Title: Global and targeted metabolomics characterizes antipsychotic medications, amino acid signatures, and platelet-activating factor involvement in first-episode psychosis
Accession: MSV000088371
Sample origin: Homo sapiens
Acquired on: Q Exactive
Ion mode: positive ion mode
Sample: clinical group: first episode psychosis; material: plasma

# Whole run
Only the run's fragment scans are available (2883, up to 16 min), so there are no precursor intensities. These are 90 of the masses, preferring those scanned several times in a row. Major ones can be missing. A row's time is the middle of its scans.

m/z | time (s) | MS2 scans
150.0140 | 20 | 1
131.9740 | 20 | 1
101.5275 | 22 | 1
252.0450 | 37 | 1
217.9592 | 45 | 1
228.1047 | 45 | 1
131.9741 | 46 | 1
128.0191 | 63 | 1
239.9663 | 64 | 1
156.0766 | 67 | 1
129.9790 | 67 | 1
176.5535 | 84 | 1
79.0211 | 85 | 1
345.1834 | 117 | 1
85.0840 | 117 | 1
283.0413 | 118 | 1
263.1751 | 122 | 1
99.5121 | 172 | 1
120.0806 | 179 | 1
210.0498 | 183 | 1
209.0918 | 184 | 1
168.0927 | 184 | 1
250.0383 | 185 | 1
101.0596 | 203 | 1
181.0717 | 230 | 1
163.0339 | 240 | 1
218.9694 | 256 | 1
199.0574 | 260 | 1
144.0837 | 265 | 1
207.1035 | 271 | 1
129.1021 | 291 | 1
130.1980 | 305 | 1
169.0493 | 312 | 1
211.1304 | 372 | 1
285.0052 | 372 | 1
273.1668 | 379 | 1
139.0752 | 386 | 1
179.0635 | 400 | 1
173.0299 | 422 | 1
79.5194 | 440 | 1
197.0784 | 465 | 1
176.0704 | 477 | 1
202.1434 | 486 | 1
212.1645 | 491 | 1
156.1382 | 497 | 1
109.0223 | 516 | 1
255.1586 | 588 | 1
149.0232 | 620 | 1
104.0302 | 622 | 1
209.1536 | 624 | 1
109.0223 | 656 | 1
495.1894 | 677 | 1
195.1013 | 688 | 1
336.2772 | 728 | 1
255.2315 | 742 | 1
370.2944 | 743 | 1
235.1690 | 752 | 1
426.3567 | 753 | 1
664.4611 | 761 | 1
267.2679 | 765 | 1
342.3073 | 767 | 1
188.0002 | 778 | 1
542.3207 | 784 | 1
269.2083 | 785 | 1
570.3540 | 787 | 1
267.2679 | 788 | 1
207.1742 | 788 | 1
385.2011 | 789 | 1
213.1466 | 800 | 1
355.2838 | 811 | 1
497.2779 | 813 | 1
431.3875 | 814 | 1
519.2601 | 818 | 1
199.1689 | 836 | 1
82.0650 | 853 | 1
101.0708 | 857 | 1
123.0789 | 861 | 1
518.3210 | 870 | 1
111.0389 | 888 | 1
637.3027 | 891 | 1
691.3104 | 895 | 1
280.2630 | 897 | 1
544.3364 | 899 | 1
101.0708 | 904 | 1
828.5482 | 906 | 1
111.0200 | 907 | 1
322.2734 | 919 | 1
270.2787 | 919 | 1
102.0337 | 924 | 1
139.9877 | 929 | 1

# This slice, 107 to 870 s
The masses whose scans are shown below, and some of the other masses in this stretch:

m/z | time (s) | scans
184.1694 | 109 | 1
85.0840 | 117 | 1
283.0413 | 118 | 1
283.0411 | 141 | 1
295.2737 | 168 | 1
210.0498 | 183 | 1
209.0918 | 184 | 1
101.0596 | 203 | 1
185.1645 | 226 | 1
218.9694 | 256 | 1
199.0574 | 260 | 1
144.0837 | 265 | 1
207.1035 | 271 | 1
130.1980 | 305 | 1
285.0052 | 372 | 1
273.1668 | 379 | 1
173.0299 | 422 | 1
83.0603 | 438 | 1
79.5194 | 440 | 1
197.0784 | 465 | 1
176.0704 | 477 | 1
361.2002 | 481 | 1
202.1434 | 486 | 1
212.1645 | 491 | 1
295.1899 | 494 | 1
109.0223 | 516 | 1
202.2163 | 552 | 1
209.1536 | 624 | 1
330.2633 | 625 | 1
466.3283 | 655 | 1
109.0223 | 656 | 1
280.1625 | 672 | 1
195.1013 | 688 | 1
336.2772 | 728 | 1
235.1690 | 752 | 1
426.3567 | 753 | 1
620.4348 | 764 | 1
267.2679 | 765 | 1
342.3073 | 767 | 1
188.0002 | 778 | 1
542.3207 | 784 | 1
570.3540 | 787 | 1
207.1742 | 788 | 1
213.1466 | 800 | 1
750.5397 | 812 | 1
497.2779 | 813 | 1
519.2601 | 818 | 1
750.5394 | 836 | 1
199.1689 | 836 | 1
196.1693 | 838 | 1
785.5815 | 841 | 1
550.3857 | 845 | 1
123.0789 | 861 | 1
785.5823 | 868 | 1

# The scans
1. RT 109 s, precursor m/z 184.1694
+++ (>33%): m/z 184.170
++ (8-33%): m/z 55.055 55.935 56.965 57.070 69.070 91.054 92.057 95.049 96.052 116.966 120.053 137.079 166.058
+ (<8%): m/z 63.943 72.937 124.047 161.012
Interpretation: Tentative composition C11H22NO+.

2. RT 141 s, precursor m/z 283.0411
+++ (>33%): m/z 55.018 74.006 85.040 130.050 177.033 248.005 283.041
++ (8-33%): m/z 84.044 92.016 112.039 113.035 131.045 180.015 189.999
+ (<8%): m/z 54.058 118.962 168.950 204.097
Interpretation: Likely formula C8H14N2O5S2 ([M+H]+, ion C8H15N2O5S2+).
Candidates for C8H14N2O5S2 [M+H]+, with the chance of each: NC(CSSCCC(=O)O)C(=O)NCC(=O)O (in silico) 22%; none of these 78%
Assigned peaks: m/z 283.041 precursor; m/z 248.005 C8H10NO4S2+; m/z 189.999 C6H8NO2S2+; m/z 180.015 C5H10NO2S2+; m/z 177.033 C5H9N2O3S+; m/z 131.045 C4H7N2O3+; m/z 130.050 C5H8NO3+; m/z 118.962 C3H3OS2+; m/z 113.035 C4H5N2O2+; m/z 112.039 C5H6NO2+; m/z 92.016 C2H6NOS+; m/z 85.040 C3H5N2O+; m/z 84.044 C4H6NO+; m/z 74.006 C2H4NS+; m/z 55.018 C3H3O+

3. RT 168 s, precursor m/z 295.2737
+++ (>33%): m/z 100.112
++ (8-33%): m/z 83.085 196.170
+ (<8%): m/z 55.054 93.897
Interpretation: Ion formula C18H35N2O+; adduct and structure open.
Assigned peaks: m/z 196.170 C12H22NO+; m/z 100.112 C6H14N+; m/z 83.085 C6H11+; m/z 55.054 C4H7+

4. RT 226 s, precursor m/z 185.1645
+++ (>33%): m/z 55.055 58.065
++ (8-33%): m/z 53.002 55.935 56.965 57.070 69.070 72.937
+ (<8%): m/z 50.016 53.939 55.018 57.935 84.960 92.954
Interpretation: Tentative composition C10H21N2O+.
Assigned peaks: m/z 69.070 C5H9+; m/z 58.065 C3H8N+; m/z 57.070 C4H9+; m/z 55.055 C4H7+; m/z 55.018 C3H3O+; m/z 53.002 C3HO+

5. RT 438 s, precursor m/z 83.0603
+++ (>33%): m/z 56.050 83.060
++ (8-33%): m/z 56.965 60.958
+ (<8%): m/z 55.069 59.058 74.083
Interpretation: Tentatively Fomepizole, Cc1cn[nH]c1 (C4H6N2, [M+H]+).
Candidates for C4H6N2 [M+H]+, with the chance of each: Fomepizole, Cc1cn[nH]c1 64%; 4-methylimidazole, Cc1cnc[nH]1 7%; none of these 29%
Assigned peaks: m/z 83.060 precursor; m/z 56.050 C3H6N+

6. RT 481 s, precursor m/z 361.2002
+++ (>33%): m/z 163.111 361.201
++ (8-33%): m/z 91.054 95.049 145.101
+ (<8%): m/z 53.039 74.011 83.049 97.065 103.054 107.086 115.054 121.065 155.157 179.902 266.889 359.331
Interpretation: Ion formula C21H29O5+; adduct and structure open.
Candidates for C21H28O5 [M+H]+, with the chance of each: Cortisone, CC12CCC(=O)C=C1CCC1C2C(=O)CC2(C)C1CCC2(O)C(=O)CO 44%; Cinerin ii, CC=CCC1=C(C)C(OC(=O)C2C(C=C(C)C(=O)OC)C2(C)C)CC1=O 6%; CCC=CCC1=C(C)C(OC(=O)C2C(C=C(C)C(=O)O)C2(C)C)CC1=O (in silico) 5%; none of these 45%
Assigned peaks: m/z 361.201 precursor; m/z 163.111 C11H15O+; m/z 145.101 C11H13+; m/z 121.065 C8H9O+; m/z 115.054 C9H7+; m/z 107.086 C8H11+; m/z 103.054 C8H7+; m/z 97.065 C6H9O+; m/z 95.049 C6H7O+; m/z 91.054 C7H7+; m/z 83.049 C5H7O+; m/z 53.039 C4H5+

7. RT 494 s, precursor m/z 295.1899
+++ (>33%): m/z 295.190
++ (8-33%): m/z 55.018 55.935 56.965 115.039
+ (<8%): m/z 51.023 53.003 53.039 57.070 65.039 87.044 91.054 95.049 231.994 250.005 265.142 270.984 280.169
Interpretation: Tentative composition C17H27O4+.

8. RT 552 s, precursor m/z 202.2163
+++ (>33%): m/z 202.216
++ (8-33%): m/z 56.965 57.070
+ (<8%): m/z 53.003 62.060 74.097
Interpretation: Ion formula C12H28NO+; adduct and structure open.
Candidates for C12H27NO [M+H]+, with the chance of each: 2-(8-methylnonoxy)ethanamine, CC(C)CCCCCCCOCCN 11%; none of these 89%
Assigned peaks: m/z 202.216 precursor; m/z 74.097 C4H12N+; m/z 62.060 C2H8NO+; m/z 57.070 C4H9+

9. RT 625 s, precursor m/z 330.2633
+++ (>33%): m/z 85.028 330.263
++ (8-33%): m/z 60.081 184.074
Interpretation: CAR 11:0, C18H35NO4, [M+H]+; acylcarnitine by its class-specific fragments.
Assigned peaks: m/z 330.263 precursor; m/z 85.028 C4H5O2+; m/z 60.081 C3H10N+

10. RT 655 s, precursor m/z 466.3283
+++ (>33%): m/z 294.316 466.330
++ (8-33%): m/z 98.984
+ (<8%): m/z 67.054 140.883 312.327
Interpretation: Likely formula C23H48NO6P ([M+H]+, ion C23H49NO6P+).
Assigned peaks: m/z 466.330 precursor; m/z 312.327 C20H42NO+; m/z 294.316 C20H40N+; m/z 98.984 H4O4P+; m/z 67.054 C5H7+

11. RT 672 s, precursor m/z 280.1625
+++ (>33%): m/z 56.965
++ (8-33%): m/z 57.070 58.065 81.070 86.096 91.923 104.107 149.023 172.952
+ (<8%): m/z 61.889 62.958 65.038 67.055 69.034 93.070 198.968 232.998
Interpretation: Low-mass fragments fit 104.107 C5H14NO+, 93.070 C7H9+, 86.096 C5H12N+, 81.070 C6H9+, 69.034 C4H5O+, 67.055 C5H7+, 65.038 C5H5+, 58.065 C3H8N+, 57.070 C4H9+.

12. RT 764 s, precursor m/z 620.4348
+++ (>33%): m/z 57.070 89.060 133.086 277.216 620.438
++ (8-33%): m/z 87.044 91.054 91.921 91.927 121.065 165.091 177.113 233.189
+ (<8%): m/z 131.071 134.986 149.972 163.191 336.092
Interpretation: Ion formula C32H62NO10+; adduct and structure open.
Assigned peaks: m/z 620.438 precursor; m/z 277.216 C18H29O2+; m/z 233.189 C16H25O+; m/z 177.113 C8H17O4+; m/z 165.091 C10H13O2+; m/z 133.086 C6H13O3+; m/z 131.071 C6H11O3+; m/z 121.065 C8H9O+; m/z 91.054 C7H7+; m/z 89.060 C4H9O2+; m/z 87.044 C4H7O2+; m/z 57.070 C4H9+

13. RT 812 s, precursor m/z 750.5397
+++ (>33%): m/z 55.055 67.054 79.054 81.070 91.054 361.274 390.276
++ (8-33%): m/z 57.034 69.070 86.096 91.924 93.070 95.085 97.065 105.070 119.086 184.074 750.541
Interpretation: Ion formula C43H77NO7P+; adduct and structure open. Likely class: Glycerophospholipids.
Assigned peaks: m/z 750.541 precursor; m/z 390.276 C20H41NO4P+; m/z 361.274 C23H37O3+; m/z 184.074 C5H15NO4P+; m/z 119.086 C9H11+; m/z 105.070 C8H9+; m/z 97.065 C6H9O+; m/z 95.085 C7H11+; m/z 93.070 C7H9+; m/z 91.054 C7H7+; m/z 86.096 C5H12N+; m/z 81.070 C6H9+; m/z 79.054 C6H7+; m/z 69.070 C5H9+; m/z 67.054 C5H7+; m/z 57.034 C3H5O+; m/z 55.055 C4H7+

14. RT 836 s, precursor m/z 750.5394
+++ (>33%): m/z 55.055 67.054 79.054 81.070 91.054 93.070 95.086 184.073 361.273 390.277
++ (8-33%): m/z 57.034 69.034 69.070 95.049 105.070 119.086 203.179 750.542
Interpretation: Ion formula C43H77NO7P+; adduct and structure open. Likely class: Glycerophospholipids.
Assigned peaks: m/z 750.542 precursor; m/z 361.273 C23H37O3+; m/z 203.179 C15H23+; m/z 184.073 C5H15NO4P+; m/z 119.086 C9H11+; m/z 105.070 C8H9+; m/z 95.086 C7H11+; m/z 95.049 C6H7O+; m/z 93.070 C7H9+; m/z 91.054 C7H7+; m/z 81.070 C6H9+; m/z 79.054 C6H7+; m/z 69.070 C5H9+; m/z 69.034 C4H5O+; m/z 67.054 C5H7+; m/z 57.034 C3H5O+; m/z 55.055 C4H7+

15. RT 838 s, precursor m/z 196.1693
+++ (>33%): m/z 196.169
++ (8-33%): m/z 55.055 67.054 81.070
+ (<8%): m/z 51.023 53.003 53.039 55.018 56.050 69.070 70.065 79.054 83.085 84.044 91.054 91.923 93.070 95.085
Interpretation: Likely formula C12H21NO ([M+H]+, ion C12H22NO+).
Candidates for C12H21NO [M+H]+, with the chance of each: 5-[(E)-oct-1-enyl]pyrrolidin-2-one, CCCCCCC=CC1CCC(=O)N1 16%; none of these 84%
Assigned peaks: m/z 196.169 precursor; m/z 95.085 C7H11+; m/z 93.070 C7H9+; m/z 91.054 C7H7+; m/z 84.044 C4H6NO+; m/z 83.085 C6H11+; m/z 81.070 C6H9+; m/z 79.054 C6H7+; m/z 70.065 C4H8N+; m/z 69.070 C5H9+; m/z 67.054 C5H7+; m/z 56.050 C3H6N+; m/z 55.055 C4H7+; m/z 55.018 C3H3O+; m/z 53.039 C4H5+; m/z 53.003 C3HO+; m/z 51.023 C4H3+

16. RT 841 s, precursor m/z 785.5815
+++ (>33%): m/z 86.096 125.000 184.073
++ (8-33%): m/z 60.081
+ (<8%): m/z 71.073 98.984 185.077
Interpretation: Low-mass fragments fit 86.096 C5H12N+, 60.081 C3H10N+.

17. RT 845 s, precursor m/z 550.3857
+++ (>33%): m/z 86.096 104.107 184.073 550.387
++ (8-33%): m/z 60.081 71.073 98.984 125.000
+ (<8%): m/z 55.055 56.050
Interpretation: Level 3: LPC 20:1 | C28H56NO7P | [M+H]+.
Assigned peaks: m/z 550.387 precursor; m/z 184.073 C5H15NO4P+; m/z 125.000 C2H6O4P+; m/z 104.107 C5H14NO+; m/z 98.984 H4O4P+; m/z 86.096 C5H12N+; m/z 60.081 C3H10N+; m/z 56.050 C3H6N+; m/z 55.055 C4H7+

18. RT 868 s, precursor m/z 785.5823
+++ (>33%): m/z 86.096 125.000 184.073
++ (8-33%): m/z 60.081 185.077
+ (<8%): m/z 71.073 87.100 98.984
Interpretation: Low-mass fragments fit 86.096 C5H12N+, 60.081 C3H10N+.

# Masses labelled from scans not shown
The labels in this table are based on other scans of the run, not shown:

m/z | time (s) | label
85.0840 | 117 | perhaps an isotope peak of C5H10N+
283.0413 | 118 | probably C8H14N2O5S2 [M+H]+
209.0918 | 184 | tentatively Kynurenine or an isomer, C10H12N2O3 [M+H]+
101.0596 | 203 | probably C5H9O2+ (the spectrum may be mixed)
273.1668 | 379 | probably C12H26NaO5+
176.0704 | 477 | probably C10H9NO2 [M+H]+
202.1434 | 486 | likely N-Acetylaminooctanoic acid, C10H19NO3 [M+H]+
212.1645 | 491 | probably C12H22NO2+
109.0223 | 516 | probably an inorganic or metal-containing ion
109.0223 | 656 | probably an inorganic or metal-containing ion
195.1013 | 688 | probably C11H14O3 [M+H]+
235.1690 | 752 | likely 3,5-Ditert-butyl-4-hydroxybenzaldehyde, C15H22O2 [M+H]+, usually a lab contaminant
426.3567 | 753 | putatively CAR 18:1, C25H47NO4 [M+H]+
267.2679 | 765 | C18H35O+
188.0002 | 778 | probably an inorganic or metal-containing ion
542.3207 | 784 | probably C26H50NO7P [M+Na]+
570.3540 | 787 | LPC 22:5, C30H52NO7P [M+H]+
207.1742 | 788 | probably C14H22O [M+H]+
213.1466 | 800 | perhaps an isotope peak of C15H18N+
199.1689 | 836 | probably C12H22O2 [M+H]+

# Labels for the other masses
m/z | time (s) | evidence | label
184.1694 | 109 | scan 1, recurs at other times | tentatively C11H22NO+ (perhaps background, or a peak's tail)
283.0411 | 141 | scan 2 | probably C8H14N2O5S2 [M+H]+
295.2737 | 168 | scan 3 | C18H35N2O+
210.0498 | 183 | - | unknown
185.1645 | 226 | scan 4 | tentatively C10H21N2O+
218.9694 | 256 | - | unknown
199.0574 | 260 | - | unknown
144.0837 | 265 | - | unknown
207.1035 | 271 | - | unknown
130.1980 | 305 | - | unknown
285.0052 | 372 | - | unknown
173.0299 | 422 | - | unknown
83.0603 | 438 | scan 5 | tentatively Fomepizole, C4H6N2 [M+H]+
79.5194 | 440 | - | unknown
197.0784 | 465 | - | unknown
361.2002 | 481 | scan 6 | C21H29O5+
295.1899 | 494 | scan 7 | tentatively C17H27O4+
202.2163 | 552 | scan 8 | C12H28NO+
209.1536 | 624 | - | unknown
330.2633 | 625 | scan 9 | CAR 11:0, C18H35NO4 [M+H]+
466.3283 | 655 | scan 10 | probably C23H48NO6P [M+H]+
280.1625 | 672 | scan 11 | unknown
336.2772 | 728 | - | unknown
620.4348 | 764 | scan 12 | C32H62NO10+
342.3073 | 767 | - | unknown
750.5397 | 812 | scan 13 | C43H77NO7P+
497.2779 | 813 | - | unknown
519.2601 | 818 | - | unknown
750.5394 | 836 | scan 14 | C43H77NO7P+
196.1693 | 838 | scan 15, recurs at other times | probably C12H21NO [M+H]+ (perhaps background, or a peak's tail)
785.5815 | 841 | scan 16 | unknown
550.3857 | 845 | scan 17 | LPC 20:1, C28H56NO7P [M+H]+
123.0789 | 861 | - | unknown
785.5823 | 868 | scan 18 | unknown